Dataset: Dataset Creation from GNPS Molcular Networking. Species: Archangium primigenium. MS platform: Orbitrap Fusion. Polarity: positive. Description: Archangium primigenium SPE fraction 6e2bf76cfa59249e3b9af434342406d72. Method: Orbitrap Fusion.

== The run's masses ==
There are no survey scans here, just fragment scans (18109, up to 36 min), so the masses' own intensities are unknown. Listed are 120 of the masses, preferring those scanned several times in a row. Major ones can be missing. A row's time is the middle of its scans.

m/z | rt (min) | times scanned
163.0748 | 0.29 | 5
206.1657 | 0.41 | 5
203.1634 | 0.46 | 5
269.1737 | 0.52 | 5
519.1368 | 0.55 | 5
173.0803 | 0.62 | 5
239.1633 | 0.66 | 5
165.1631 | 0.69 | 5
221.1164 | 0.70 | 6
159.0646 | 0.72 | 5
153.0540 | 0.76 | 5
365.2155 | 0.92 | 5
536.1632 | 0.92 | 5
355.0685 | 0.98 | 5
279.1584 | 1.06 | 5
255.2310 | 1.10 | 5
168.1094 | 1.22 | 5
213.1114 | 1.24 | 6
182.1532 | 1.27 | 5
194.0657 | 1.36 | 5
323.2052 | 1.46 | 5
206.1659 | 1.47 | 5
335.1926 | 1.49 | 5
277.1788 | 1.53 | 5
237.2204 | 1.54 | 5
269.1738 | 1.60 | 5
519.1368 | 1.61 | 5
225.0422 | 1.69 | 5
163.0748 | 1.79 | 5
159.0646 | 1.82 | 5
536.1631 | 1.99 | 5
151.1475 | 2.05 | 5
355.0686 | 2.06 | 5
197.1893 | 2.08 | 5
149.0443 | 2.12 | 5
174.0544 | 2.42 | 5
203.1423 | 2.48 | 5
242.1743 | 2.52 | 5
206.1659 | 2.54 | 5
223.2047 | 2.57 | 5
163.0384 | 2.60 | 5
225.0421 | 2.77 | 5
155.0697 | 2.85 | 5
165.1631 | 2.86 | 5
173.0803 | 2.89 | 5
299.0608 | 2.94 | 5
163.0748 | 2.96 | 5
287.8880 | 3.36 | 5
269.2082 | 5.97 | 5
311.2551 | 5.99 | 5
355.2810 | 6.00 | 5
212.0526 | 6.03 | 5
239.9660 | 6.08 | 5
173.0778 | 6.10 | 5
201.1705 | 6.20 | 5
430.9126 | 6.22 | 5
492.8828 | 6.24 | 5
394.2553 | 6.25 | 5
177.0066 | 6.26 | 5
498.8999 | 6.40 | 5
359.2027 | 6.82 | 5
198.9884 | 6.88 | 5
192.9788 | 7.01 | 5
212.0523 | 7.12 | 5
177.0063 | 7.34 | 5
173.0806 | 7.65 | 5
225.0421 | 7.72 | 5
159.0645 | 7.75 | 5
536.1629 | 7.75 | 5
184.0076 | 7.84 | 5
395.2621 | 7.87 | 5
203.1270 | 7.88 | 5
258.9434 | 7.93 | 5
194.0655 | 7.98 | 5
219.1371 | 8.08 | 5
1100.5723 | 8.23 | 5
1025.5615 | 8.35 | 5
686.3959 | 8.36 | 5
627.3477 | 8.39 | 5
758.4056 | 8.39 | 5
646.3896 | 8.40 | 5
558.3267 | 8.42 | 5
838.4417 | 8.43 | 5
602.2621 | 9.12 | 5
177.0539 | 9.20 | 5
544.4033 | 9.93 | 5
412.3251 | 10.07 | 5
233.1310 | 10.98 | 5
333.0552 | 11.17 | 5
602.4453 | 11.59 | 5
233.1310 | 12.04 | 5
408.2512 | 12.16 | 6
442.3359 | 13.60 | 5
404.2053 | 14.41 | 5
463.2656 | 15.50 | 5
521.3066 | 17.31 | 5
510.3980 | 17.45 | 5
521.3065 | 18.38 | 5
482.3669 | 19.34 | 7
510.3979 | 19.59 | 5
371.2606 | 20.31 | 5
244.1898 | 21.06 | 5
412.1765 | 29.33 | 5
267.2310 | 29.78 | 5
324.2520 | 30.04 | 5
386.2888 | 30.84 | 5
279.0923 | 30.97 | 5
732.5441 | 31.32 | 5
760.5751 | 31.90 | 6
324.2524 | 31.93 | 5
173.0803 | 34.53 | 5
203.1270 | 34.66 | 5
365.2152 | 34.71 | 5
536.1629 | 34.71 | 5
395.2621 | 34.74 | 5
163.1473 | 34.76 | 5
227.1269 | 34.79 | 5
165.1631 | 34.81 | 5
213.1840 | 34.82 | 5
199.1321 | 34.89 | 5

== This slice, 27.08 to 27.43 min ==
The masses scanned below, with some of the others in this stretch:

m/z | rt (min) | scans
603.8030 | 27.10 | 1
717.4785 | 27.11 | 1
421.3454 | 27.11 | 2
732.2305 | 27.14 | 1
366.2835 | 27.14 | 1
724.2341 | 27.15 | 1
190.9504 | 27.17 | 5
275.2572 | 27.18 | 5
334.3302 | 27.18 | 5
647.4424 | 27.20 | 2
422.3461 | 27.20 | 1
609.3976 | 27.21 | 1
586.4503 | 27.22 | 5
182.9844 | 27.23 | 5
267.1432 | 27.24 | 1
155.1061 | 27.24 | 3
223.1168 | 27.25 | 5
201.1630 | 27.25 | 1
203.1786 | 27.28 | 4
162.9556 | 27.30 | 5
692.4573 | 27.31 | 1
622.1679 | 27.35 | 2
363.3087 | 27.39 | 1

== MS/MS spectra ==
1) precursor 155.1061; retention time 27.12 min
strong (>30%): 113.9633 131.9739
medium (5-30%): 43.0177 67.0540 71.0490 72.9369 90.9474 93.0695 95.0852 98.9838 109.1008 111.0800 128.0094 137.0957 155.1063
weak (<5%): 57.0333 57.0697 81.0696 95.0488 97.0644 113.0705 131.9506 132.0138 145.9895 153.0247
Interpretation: Ion C9H15O2+, likely [M+H]+ of C9H14O2; structure open. Much of the strong signal is not assigned to this ion.

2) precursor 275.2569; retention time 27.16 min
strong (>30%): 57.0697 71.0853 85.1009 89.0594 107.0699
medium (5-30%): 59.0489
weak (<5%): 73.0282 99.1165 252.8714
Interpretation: Likely 2-(2-dodecoxyethoxy)ethanol, CCCCCCCCCCCCOCCOCCO or a close isomer (C16H34O3, [M+H]+). Estimated probability 0.77. Likely class: Organooxygen compounds.
Peak assignments:
- 57.0697 C4H9+
- 59.0489 C3H7O+
- 71.0853 C5H11+
- 85.1009 C6H13+
- 107.0699 C4H11O3+

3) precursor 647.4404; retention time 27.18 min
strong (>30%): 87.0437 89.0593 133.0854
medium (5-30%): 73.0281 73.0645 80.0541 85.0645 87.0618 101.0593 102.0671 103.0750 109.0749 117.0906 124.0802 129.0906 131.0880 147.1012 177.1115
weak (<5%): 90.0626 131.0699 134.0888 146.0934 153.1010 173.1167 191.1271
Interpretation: Fragments with one fitting formula: 147.1012 C7H15O3+, 129.0906 C7H13O2+, 117.0906 C6H13O2+, 103.0750 C5H11O2+, 101.0593 C5H9O2+, 89.0593 C4H9O2+, 87.0437 C4H7O2+, 85.0645 C5H9O+, 73.0645 C4H9O+, 73.0281 C3H5O2+. Possible markers: 89.0593 (polyethylene glycol unit). No confident formula. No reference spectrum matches.

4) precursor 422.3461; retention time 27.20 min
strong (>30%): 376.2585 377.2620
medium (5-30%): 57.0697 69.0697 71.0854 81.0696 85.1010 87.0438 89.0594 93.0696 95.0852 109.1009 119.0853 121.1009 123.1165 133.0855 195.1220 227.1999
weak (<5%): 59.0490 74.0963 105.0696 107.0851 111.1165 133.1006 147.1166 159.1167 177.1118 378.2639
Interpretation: Best ion formula, uncertain: C22H48NO6+. This spectrum alone may not be enough to confirm it. Much of the strong signal is not assigned to this ion.

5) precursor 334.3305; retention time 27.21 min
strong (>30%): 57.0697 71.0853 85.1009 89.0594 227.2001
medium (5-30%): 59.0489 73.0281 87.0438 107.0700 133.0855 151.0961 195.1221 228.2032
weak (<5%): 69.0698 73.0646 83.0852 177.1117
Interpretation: Ion C19H44NO3+, likely [M+NH4]+ of C19H40O3; structure open. Estimated probability 0.80.
Candidates for C19H40O3 [M+NH4]+, with the chance of each:
- 2-(2-pentadecoxyethoxy)ethanol, CCCCCCCCCCCCCCCOCCOCCO, p=0.46
- none of these, p=0.54
Peak assignments:
- 57.0697 C4H9+
- 59.0489 C3H7O+
- 71.0853 C5H11+
- 73.0281 C3H5O2+
- 73.0646 C4H9O+
- 85.1009 C6H13+
- 87.0438 C4H7O2+
- 107.0700 C4H11O3+

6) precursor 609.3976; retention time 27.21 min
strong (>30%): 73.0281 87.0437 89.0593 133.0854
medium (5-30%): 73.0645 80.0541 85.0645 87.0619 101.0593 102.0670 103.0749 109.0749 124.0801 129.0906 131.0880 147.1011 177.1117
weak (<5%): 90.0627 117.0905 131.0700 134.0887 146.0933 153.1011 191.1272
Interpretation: Ranked ion formulas (unconfirmed): C34H57O9+ 0.58. Top candidate: [M+H]+ of C34H56O9. Assuming C34H57O9+: peaks explained: 191.1272 C9H19O4+, 147.1011 C7H15O3+, 129.0906 C7H13O2+, 117.0905 C6H13O2+, 103.0749 C5H11O2+, 101.0593 C5H9O2+, 87.0437 C4H7O2+, 85.0645 C5H9O+, 73.0645 C4H9O+, 73.0281 C3H5O2+. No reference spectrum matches.

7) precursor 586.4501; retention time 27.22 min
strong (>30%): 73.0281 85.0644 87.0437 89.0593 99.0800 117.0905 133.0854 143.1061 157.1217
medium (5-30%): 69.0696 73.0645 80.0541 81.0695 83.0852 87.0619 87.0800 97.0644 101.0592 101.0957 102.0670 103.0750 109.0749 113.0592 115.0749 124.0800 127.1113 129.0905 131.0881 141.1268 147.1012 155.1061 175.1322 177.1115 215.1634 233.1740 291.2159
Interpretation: Best ion formula, uncertain: C29H64NO10+. Estimated probability 0.52.
Peak assignments:
- 69.0696 C5H9+
- 73.0281 C3H5O2+
- 73.0645 C4H9O+
- 81.0695 C6H9+
- 83.0852 C6H11+
- 85.0644 C5H9O+
- 87.0437 C4H7O2+
- 87.0800 C5H11O+
- 89.0593 C4H9O2+
- 97.0644 C6H9O+
- 99.0800 C6H11O+
- 101.0592 C5H9O2+
- 101.0957 C6H13O+
- 103.0750 C5H11O2+
- 113.0592 C6H9O2+
- 115.0749 C6H11O2+
- 117.0905 C6H13O2+
- 127.1113 C8H15O+
- 129.0905 C7H13O2+
- 141.1268 C9H17O+
- 143.1061 C8H15O2+
- 147.1012 C7H15O3+
- 155.1061 C9H15O2+
- 157.1217 C9H17O2+
- 175.1322 C9H19O3+
- 177.1115 C8H17O4+
- 215.1634 C12H23O3+
- 233.1740 C12H25O4+
- 291.2159 C15H31O5+

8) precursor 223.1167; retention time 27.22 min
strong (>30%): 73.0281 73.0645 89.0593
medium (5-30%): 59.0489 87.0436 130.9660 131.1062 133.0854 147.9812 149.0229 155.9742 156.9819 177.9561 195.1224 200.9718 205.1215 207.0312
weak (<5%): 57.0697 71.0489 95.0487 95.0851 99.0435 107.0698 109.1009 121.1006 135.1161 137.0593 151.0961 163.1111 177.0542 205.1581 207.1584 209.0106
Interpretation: Tentatively 2-[2-[2-(2-hydroxyethoxy)ethoxy]ethoxy]ethyl formate, O=COCCOCCOCCOCCO (C9H18O6, [M+H]+). Estimated probability 0.50.
Candidates for C9H18O6 [M+H]+, with the chance of each:
- 2-[2-[2-(2-hydroxyethoxy)ethoxy]ethoxy]ethyl formate, O=COCCOCCOCCOCCO, p=0.50
- none of these, p=0.50
Peak assignments:
- 57.0697 C4H9+
- 59.0489 C3H7O+
- 73.0281 C3H5O2+
- 73.0645 C4H9O+
- 87.0436 C4H7O2+
- 89.0593 C4H9O2+
- 131.1062 C7H15O2+ (loss of C2H4O4)
- 195.1224 C8H19O5+ (loss of CO)

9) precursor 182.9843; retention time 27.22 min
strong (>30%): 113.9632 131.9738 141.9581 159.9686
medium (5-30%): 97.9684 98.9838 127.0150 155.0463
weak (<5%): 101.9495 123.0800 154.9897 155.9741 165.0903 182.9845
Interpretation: Likely iron adduct ion: FeC5H7N2O2+. Estimated probability 0.93.

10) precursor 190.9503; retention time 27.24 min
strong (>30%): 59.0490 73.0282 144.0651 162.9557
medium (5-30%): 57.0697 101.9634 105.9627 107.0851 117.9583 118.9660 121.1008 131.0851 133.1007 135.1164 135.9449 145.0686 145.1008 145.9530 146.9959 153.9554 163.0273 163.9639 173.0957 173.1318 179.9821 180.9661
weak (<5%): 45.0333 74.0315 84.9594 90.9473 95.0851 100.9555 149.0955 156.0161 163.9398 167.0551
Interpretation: Precursor loses CO to 162.9557. No confident formula. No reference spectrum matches.

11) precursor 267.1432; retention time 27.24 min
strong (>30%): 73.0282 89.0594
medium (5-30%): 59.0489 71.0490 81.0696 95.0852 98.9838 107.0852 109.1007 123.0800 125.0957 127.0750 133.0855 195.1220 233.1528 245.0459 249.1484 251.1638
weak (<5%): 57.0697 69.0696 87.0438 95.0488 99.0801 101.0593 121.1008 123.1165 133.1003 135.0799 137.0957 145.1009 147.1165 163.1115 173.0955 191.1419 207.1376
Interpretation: Ion C11H23O7+, likely [M+H]+ of C11H22O7; structure open. Estimated probability 0.81.
Peak assignments:
- 57.0697 C4H9+
- 59.0489 C3H7O+
- 69.0696 C5H9+
- 71.0490 C4H7O+
- 73.0282 C3H5O2+
- 81.0696 C6H9+
- 89.0594 C4H9O2+
- 95.0852 C7H11+
- 99.0801 C6H11O+
- 107.0852 C8H11+
- 109.1007 C8H13+
- 121.1008 C9H13+
- 123.0800 C8H11O+
- 125.0957 C8H13O+
- 127.0750 C7H11O2+
- 137.0957 C9H13O+
- 195.1220 C8H19O5+ (loss of C3H4O2)

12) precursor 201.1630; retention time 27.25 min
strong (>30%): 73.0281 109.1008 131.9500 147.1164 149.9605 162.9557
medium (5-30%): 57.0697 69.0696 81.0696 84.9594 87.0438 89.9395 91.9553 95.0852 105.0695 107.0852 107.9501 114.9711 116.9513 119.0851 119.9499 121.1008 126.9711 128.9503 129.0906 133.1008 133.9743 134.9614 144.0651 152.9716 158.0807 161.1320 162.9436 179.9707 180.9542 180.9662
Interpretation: Best ion formula, uncertain: C15H21+. This spectrum alone may not be enough to confirm it. Much of the strong signal is not assigned to this ion.

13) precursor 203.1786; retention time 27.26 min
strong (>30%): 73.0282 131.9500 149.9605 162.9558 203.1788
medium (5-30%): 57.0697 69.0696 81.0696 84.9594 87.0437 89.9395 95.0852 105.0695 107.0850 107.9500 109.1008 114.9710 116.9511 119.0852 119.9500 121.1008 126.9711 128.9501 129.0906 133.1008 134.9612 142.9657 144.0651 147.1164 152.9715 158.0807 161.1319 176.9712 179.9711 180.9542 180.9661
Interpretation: The ion is C15H23+. Much of the strong signal is not assigned to this ion.

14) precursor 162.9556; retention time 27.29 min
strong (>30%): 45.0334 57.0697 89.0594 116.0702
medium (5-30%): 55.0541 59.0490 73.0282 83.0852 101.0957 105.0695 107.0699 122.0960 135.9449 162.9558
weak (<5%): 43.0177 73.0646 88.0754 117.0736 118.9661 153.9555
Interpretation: No confident formula. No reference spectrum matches.

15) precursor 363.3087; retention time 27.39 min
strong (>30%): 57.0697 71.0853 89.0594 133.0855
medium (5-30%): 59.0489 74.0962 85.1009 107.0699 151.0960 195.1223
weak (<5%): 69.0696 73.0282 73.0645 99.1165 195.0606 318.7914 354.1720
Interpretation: Tentatively 2-[2-[2-[2-(5-methylundecoxy)ethoxy]ethoxy]ethoxy]ethanol, CCCCCCC(C)CCCCOCCOCCOCCOCCO or a related isomer (C20H42O5, [M+H]+). Estimated probability 0.52.
Peak assignments:
- 57.0697 C4H9+
- 59.0489 C3H7O+
- 71.0853 C5H11+
- 85.1009 C6H13+
- 107.0699 C4H11O3+
- 151.0960 C6H15O4+
- 195.1223 C8H19O5+

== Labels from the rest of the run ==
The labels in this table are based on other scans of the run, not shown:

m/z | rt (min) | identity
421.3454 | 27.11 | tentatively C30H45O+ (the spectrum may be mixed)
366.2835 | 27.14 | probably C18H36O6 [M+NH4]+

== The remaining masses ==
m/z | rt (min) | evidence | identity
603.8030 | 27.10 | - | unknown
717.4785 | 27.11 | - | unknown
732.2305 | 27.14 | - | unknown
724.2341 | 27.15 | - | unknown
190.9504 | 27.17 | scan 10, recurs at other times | unknown (perhaps background, or a peak's tail)
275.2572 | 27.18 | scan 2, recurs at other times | likely 2-(2-dodecoxyethoxy)ethanol or an isomer, C16H34O3 [M+H]+, usually a lab contaminant (perhaps background, or a peak's tail)
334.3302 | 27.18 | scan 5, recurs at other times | probably C19H40O3 [M+NH4]+ (perhaps background, or a peak's tail)
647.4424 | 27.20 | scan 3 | unknown
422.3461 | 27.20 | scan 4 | tentatively C22H48NO6+ (the spectrum may be mixed)
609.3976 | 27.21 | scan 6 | unknown
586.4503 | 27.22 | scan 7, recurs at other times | tentatively C29H64NO10+ (perhaps background, or a peak's tail)
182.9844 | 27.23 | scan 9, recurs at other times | probably an iron adduct ion (perhaps background, or a peak's tail)
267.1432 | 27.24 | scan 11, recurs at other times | probably C11H22O7 [M+H]+ (perhaps background, or a peak's tail)
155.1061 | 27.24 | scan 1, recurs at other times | probably C9H14O2 [M+H]+ (the spectrum may be mixed) (perhaps background, or a peak's tail)
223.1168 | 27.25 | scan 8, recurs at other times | tentatively 2-[2-[2-(2-hydroxyethoxy)ethoxy]ethoxy]ethyl formate, C9H18O6 [M+H]+, usually a lab contaminant (perhaps background, or a peak's tail)
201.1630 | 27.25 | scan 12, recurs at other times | tentatively C15H21+ (the spectrum may be mixed) (perhaps background, or a peak's tail)
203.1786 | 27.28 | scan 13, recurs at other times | probably C15H23+ (the spectrum may be mixed) (perhaps background, or a peak's tail)
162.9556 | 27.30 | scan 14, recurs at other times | unknown (perhaps background, or a peak's tail)
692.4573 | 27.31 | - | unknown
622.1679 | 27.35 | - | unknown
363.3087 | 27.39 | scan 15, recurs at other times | tentatively 2-[2-[2-[2-(5-methylundecoxy)ethoxy]ethoxy]ethoxy]ethanol or an isomer, C20H42O5 [M+H]+, usually a lab contaminant (perhaps background, or a peak's tail)